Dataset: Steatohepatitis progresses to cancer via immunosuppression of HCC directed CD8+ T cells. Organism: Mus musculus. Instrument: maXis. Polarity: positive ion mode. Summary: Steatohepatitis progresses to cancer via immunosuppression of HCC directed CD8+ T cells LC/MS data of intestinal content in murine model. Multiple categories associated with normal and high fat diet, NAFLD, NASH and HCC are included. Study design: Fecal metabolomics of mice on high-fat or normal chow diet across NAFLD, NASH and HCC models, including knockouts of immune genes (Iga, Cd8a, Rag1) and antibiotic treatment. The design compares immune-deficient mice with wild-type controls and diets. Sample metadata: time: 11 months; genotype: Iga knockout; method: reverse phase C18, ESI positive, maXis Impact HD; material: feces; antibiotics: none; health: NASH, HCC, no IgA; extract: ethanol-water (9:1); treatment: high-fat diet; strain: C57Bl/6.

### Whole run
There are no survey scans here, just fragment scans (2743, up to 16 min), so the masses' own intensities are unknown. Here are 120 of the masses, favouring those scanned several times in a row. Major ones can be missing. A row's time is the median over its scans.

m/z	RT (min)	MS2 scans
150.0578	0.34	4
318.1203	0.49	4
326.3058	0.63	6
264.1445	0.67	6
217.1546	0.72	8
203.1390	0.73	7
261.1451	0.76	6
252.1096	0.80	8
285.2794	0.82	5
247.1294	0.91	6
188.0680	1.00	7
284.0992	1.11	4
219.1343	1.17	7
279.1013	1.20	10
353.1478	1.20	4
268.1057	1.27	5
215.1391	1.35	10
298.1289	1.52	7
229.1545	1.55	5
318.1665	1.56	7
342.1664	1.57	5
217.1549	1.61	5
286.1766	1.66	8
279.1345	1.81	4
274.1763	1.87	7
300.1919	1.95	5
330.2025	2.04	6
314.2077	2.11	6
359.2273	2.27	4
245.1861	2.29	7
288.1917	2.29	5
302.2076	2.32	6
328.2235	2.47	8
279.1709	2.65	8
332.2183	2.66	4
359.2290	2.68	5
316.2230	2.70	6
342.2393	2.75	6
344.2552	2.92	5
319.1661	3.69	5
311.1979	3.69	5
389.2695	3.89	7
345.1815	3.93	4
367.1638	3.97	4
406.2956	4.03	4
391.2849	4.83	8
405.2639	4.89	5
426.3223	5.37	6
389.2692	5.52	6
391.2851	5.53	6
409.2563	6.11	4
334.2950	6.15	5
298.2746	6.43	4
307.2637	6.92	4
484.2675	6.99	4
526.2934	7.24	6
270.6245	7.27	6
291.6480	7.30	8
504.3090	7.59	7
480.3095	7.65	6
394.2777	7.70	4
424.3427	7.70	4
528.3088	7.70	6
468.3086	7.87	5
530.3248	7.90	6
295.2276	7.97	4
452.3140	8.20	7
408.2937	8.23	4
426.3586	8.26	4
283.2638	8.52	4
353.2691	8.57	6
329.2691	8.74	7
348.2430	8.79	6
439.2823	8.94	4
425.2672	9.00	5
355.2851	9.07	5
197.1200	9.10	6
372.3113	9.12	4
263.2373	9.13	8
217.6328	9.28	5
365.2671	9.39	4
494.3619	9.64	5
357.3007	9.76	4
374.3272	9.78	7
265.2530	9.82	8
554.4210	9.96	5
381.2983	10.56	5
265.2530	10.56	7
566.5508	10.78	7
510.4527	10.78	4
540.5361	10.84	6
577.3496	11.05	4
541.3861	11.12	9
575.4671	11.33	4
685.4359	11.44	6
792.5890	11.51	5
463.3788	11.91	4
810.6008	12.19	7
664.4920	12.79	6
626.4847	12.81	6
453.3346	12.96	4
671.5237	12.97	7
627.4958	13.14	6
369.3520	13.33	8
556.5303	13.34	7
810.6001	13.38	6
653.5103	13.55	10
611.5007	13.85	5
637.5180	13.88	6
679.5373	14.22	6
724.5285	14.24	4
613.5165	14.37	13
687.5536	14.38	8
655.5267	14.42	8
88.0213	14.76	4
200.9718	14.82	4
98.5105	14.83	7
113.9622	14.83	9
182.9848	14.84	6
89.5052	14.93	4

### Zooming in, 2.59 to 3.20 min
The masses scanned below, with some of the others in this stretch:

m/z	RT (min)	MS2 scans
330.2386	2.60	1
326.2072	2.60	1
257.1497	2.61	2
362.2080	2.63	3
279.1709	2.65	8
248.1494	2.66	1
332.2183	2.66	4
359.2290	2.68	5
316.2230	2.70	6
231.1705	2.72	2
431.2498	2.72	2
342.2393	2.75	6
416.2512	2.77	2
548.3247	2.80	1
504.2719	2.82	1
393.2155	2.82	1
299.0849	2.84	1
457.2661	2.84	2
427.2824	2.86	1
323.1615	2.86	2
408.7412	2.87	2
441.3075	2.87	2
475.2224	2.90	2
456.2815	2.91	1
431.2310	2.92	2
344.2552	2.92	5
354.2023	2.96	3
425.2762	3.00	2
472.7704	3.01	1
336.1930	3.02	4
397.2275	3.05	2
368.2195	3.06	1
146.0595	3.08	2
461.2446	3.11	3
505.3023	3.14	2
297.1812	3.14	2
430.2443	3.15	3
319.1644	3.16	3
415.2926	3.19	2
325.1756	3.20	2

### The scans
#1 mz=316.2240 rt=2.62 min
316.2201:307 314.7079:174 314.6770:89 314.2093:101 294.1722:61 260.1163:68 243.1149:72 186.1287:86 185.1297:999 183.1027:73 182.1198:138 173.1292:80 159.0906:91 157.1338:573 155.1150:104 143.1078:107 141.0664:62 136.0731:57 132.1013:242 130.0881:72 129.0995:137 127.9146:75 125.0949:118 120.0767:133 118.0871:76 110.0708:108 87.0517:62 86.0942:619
Ion formula probably C15H30N3O4+. A better scan would help confirm this.

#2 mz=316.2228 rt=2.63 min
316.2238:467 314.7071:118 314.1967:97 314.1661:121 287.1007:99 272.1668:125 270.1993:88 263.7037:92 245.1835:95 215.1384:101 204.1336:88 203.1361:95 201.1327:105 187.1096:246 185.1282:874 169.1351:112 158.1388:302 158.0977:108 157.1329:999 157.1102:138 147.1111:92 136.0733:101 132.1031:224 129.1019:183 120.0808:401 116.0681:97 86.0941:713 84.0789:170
Ion formula probably C15H30N3O4+. A better scan would help confirm this. Confidence 0.73.
Chance of each structure for C15H29N3O4 [M+H]+: Leu-Ala-Leu, CC(C)CC(N)C(=O)NC(C)C(=O)NC(CC(C)C)C(=O)O (11%); Ala-Ile-Ile, CCC(C)C(NC(=O)C(NC(=O)C(C)N)C(C)CC)C(=O)O (3%); Ile-Ala-Ile, CCC(C)C(N)C(=O)NC(C)C(=O)NC(C(=O)O)C(C)CC (3%); not listed (83%)
Annotated peaks: 120.0808 C8H10N+; 129.1019 C6H13N2O+; 157.1329 C8H17N2O+; 185.1282 C9H17N2O2+; 204.1336 C8H18N3O3+; 215.1384 C10H19N2O3+; 316.2238 C15H30N3O4+ (precursor)

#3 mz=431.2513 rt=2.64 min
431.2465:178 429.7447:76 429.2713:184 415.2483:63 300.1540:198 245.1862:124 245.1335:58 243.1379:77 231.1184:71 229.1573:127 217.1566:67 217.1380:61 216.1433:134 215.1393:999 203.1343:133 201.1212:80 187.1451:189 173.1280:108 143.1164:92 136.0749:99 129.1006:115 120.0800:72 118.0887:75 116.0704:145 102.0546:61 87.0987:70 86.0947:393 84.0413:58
Ion formula probably C19H35N4O7+. A better scan would help confirm this. Confidence 0.72.
Annotated peaks: 102.0546 C4H8NO2+; 116.0704 C5H10NO2+; 120.0800 C8H10N+; 136.0749 C8H10NO+; 173.1280 C8H17N2O2+; 215.1393 C10H19N2O3+; 229.1573 C16H21O+; 243.1379 C16H19O2+; 245.1862 C12H25N2O3+; 300.1540 C13H22N3O5+; 431.2465 C19H35N4O7+ (precursor)

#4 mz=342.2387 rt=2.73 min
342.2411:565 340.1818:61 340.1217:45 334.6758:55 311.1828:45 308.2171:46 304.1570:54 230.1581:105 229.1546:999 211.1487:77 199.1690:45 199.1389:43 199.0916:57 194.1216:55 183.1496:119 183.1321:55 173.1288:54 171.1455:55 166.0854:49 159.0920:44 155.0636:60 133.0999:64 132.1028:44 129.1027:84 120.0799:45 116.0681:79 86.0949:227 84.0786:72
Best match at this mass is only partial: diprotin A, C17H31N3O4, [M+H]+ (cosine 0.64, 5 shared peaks).

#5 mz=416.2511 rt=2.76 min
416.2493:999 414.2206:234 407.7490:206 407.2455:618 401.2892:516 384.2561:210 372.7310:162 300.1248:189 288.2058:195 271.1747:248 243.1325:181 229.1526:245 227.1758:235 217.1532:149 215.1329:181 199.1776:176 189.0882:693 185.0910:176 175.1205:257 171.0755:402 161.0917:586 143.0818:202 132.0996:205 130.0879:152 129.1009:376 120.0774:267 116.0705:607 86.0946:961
Fragments with one fitting formula: 171.0755 C7H11N2O3+, 161.0917 C6H13N2O3+, 116.0705 C5H10NO2+.

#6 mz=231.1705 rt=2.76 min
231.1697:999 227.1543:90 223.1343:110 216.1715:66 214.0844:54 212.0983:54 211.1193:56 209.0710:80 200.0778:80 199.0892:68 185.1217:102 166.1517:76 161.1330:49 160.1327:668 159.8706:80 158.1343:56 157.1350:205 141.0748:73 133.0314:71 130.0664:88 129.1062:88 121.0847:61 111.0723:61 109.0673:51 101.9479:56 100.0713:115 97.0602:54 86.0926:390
C11H23N2O3+; most likely C11H22N2O3 as [M+H]+. No structure assigned.

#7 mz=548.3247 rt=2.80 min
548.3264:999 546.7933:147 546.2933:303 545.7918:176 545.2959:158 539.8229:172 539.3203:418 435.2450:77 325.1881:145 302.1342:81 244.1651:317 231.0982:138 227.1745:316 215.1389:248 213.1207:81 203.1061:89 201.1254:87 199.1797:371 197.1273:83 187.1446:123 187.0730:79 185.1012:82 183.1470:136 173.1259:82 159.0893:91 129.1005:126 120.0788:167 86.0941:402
Ion formula probably C27H50NO8S+. This spectrum alone may not be enough to confirm it. Some main peaks are unassigned, so the spectrum may be mixed.

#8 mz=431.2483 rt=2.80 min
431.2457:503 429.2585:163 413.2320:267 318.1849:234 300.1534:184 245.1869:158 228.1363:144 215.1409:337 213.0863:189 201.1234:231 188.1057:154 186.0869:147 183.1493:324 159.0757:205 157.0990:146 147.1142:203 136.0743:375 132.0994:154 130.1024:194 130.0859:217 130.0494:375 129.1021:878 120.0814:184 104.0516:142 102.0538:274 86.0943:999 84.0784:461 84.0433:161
Fragments with one fitting formula: 159.0757 C6H11N2O3+, 130.0859 C6H12NO2+, 130.0494 C5H8NO3+, 129.1021 C6H13N2O+.

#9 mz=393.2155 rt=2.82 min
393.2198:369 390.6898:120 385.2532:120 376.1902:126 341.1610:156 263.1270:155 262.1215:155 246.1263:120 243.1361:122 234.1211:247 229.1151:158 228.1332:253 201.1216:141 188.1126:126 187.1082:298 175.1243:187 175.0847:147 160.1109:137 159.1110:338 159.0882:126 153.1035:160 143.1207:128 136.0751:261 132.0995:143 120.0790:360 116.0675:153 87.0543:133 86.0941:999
Ion formula probably C19H29N4O5+. A better scan would help confirm this.

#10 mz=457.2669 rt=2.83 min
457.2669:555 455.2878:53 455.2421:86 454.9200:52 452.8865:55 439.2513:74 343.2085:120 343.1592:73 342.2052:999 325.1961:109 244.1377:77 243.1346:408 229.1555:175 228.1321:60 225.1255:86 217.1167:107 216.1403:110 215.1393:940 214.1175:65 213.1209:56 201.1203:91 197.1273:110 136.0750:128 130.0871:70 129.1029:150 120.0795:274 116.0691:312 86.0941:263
C21H37N4O7+; most likely C21H36N4O7 as [M+H]+. No structure assigned. Confidence 0.96. Likely class: Carboxylic acids and derivatives.
Chance of each structure for C21H36N4O7 [M+H]+: CC(C)CC(NC(=O)C(N)CCC(=O)O)C(=O)NC(C(=O)N1CCCC1C(=O)O)C(C)C (in silico) (7%); CCC(C)C(NC(=O)C(N)CCC(=O)O)C(=O)NC(C(=O)N1CCCC1C(=O)O)C(C)C (in silico) (6%); not listed (87%)
Annotated peaks: 120.0795 C8H10N+; 136.0750 C8H10NO+; 197.1273 C10H17N2O2+; 214.1175 C9H16N3O3+; 215.1393 C10H19N2O3+; 217.1167 C9H17N2O4+; 325.1961 C13H29N2O7+; 342.2052 C19H26N4O2+•; 343.1592 C14H23N4O6+; 457.2669 C21H37N4O7+ (precursor)

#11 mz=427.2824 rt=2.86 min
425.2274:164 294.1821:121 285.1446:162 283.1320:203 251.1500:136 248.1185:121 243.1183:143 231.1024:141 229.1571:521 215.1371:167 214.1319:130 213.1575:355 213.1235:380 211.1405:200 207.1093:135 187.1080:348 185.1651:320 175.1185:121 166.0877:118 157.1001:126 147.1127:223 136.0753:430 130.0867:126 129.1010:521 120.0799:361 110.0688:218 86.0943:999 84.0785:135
Fragments with one fitting formula: 157.1001 C12H13+, 147.1127 C6H15N2O2+, 136.0753 C8H10NO+, 130.0867 C6H12NO2+, 120.0799 C8H10N+. Commonly read as 136.0753 (tyrosine immonium), 120.0799 (phenylalanine immonium), though other structures fit.

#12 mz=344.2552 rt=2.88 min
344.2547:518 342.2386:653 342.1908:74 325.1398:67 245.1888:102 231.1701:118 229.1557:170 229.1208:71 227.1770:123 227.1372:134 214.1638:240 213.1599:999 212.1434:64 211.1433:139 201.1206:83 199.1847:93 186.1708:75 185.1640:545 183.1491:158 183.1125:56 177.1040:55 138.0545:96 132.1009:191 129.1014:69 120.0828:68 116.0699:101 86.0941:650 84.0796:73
C17H34N3O4+; most likely C17H33N3O4 as [M+H]+. No structure assigned. Confidence 0.94. Likely class: Polypeptides.
Annotated peaks: 84.0796 C5H10N+; 116.0699 C5H10NO2+; 129.1014 C6H13N2O+; 132.1009 C6H14NO2+; 138.0545 C7H8NO2+; 183.1125 C9H15N2O2+; 183.1491 C10H19N2O+; 185.1640 C10H21N2O+; 211.1433 C11H19N2O2+; 212.1434 C15H18N+; 213.1599 C11H21N2O2+; 229.1557 C14H19N3+•; 231.1701 C11H23N2O3+; 245.1888 C15H23N3+•; 344.2547 C17H34N3O4+ (precursor)

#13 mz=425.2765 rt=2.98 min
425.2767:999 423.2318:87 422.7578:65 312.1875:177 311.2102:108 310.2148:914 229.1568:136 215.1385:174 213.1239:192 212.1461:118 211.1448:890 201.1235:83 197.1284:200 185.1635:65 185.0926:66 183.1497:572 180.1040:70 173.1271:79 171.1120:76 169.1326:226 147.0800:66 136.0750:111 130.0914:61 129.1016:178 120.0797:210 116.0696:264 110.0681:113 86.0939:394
C21H37N4O5+; most likely C21H36N4O5 as [M+H]+. No structure assigned. Confidence 0.96.
Chance of each structure for C21H36N4O5 [M+H]+: CC(C)CC(N)C(=O)N1CCCC1C(=O)NC(C(=O)N1CCCC1C(=O)O)C(C)C (in silico) (7%); CCC(C)C(N)C(=O)N1CCCC1C(=O)NC(C(=O)N1CCCC1C(=O)O)C(C)C (in silico) (5%); not listed (88%)
Annotated peaks: 116.0696 C5H10NO2+; 120.0797 C8H10N+; 129.1016 C6H13N2O+; 136.0750 C8H10NO+; 147.0800 C10H11O+; 169.1326 C9H17N2O+; 171.1120 C8H15N2O2+; 173.1271 C8H17N2O2+; 185.1635 C10H21N2O+; 197.1284 C10H17N2O2+; 201.1235 C9H17N2O3+; 215.1385 C10H19N2O3+; 229.1568 C14H19N3+•; 310.2148 C19H26N4+•; 311.2102 C20H27N2O+; 425.2767 C21H37N4O5+ (precursor)

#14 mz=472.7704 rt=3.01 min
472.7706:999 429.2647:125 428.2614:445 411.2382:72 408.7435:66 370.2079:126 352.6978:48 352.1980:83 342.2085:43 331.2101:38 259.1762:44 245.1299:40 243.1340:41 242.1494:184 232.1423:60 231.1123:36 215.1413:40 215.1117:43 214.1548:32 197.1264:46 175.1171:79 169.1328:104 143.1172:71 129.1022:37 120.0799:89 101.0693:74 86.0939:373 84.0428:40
Fragments with one fitting formula: 129.1022 C6H13N2O+, 120.0799 C8H10N+. Commonly read as 120.0799 (phenylalanine immonium), though other structures fit.

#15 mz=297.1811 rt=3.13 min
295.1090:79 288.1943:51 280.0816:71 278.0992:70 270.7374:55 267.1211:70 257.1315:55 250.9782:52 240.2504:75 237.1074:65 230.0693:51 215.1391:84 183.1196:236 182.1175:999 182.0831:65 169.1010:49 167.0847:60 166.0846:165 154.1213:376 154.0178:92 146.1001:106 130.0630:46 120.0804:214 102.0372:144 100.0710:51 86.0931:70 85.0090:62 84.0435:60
C15H25N2O4+; most likely C15H24N2O4 as [M+H]+. No structure assigned. A better scan would help confirm this. Confidence 0.81.
Annotated peaks: 84.0435 C4H6NO+; 120.0804 C8H10N+; 154.1213 C9H16NO+; 167.0847 C13H11+; 169.1010 C13H13+; 182.1175 C10H16NO2+; 215.1391 C10H19N2O3+

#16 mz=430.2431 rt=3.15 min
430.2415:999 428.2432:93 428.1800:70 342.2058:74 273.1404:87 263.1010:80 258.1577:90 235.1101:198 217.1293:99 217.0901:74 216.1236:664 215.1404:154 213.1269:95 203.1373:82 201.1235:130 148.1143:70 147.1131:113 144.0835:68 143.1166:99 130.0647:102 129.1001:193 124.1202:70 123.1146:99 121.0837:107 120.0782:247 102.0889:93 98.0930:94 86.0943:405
Ion formula probably C21H36NO8+. A better scan would help confirm this.

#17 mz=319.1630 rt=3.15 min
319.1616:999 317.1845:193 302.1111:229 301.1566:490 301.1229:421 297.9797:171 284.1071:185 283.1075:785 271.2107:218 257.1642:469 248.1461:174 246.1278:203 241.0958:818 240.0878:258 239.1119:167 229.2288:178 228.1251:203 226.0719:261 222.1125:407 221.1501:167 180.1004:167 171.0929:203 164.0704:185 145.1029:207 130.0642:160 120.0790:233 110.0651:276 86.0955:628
Comes out with scan 15, and together they fit one molecule, C15H24N2O4, as [M+H]+ there and [M+Na]+ here. So this ion is probably C15H24N2NaO4+.

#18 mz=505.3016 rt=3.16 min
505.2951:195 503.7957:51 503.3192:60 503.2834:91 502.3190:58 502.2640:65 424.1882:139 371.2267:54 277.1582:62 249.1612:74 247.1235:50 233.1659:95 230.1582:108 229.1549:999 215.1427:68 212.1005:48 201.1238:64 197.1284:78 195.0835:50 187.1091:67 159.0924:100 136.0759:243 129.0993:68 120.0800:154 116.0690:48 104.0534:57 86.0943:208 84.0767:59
Ion formula probably C26H41N4O6+. Confidence 0.57.
Chance of each structure for C26H40N4O6 [M+H]+: CCC(C)C(NC(=O)C1CCCN1C(=O)C(NC(=O)C(N)Cc1ccc(O)cc1)C(C)CC)C(=O)O (7%); CC(C)CC(N)C(=O)NC(Cc1ccc(O)cc1)C(=O)NC(CC(C)C)C(=O)N1CCCC1C(=O)O (in silico) (4%); not listed (89%)
Annotated peaks: 120.0800 C8H10N+; 136.0759 C8H10NO+; 197.1284 C10H17N2O2+; 201.1238 C9H17N2O3+; 215.1427 C15H19O+; 229.1549 C11H21N2O3+; 277.1582 C20H21O+; 371.2267 C17H31N4O5+; 505.2951 C26H41N4O6+ (precursor)

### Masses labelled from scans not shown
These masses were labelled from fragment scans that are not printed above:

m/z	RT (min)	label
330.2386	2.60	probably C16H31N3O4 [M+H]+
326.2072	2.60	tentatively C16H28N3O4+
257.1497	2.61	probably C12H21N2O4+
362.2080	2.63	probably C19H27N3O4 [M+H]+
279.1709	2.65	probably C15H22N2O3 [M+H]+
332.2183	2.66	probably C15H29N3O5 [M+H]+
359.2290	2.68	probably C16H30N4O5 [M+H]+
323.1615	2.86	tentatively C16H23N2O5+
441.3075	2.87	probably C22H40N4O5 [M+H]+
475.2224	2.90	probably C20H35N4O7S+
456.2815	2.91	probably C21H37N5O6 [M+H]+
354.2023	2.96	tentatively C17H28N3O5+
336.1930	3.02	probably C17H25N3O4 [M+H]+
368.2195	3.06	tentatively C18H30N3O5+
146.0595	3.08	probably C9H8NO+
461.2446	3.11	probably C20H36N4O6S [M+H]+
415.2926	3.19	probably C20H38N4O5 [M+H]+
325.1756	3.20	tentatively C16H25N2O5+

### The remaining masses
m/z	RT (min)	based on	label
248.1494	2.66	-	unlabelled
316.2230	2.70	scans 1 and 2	tentatively C15H30N3O4+
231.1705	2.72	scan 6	probably C11H22N2O3 [M+H]+
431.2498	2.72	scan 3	tentatively C19H35N4O7+
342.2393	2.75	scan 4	unlabelled
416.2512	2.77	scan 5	unlabelled
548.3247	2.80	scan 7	tentatively C27H50NO8S+ (the spectrum may be mixed)
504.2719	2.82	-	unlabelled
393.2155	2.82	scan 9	tentatively C19H29N4O5+
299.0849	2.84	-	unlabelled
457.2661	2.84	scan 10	probably C21H36N4O7 [M+H]+
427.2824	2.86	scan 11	unlabelled
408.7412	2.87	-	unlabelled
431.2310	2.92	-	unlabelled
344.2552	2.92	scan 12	probably C17H33N3O4 [M+H]+
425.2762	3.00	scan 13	probably C21H36N4O5 [M+H]+
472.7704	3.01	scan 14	unlabelled
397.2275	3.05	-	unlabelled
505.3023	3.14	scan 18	tentatively C26H41N4O6+
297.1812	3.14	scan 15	probably C15H24N2O4 [M+H]+
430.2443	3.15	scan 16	tentatively C21H36NO8+
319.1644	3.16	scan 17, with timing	probably [M+Na]+ of the molecule that gives 297.1812 (C15H24N2O4)

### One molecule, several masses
- At 3.14 min, 2 masses probably come from one molecule, C15H24N2O4: 297.1812 [M+H]+ and 319.1644 [M+Na]+.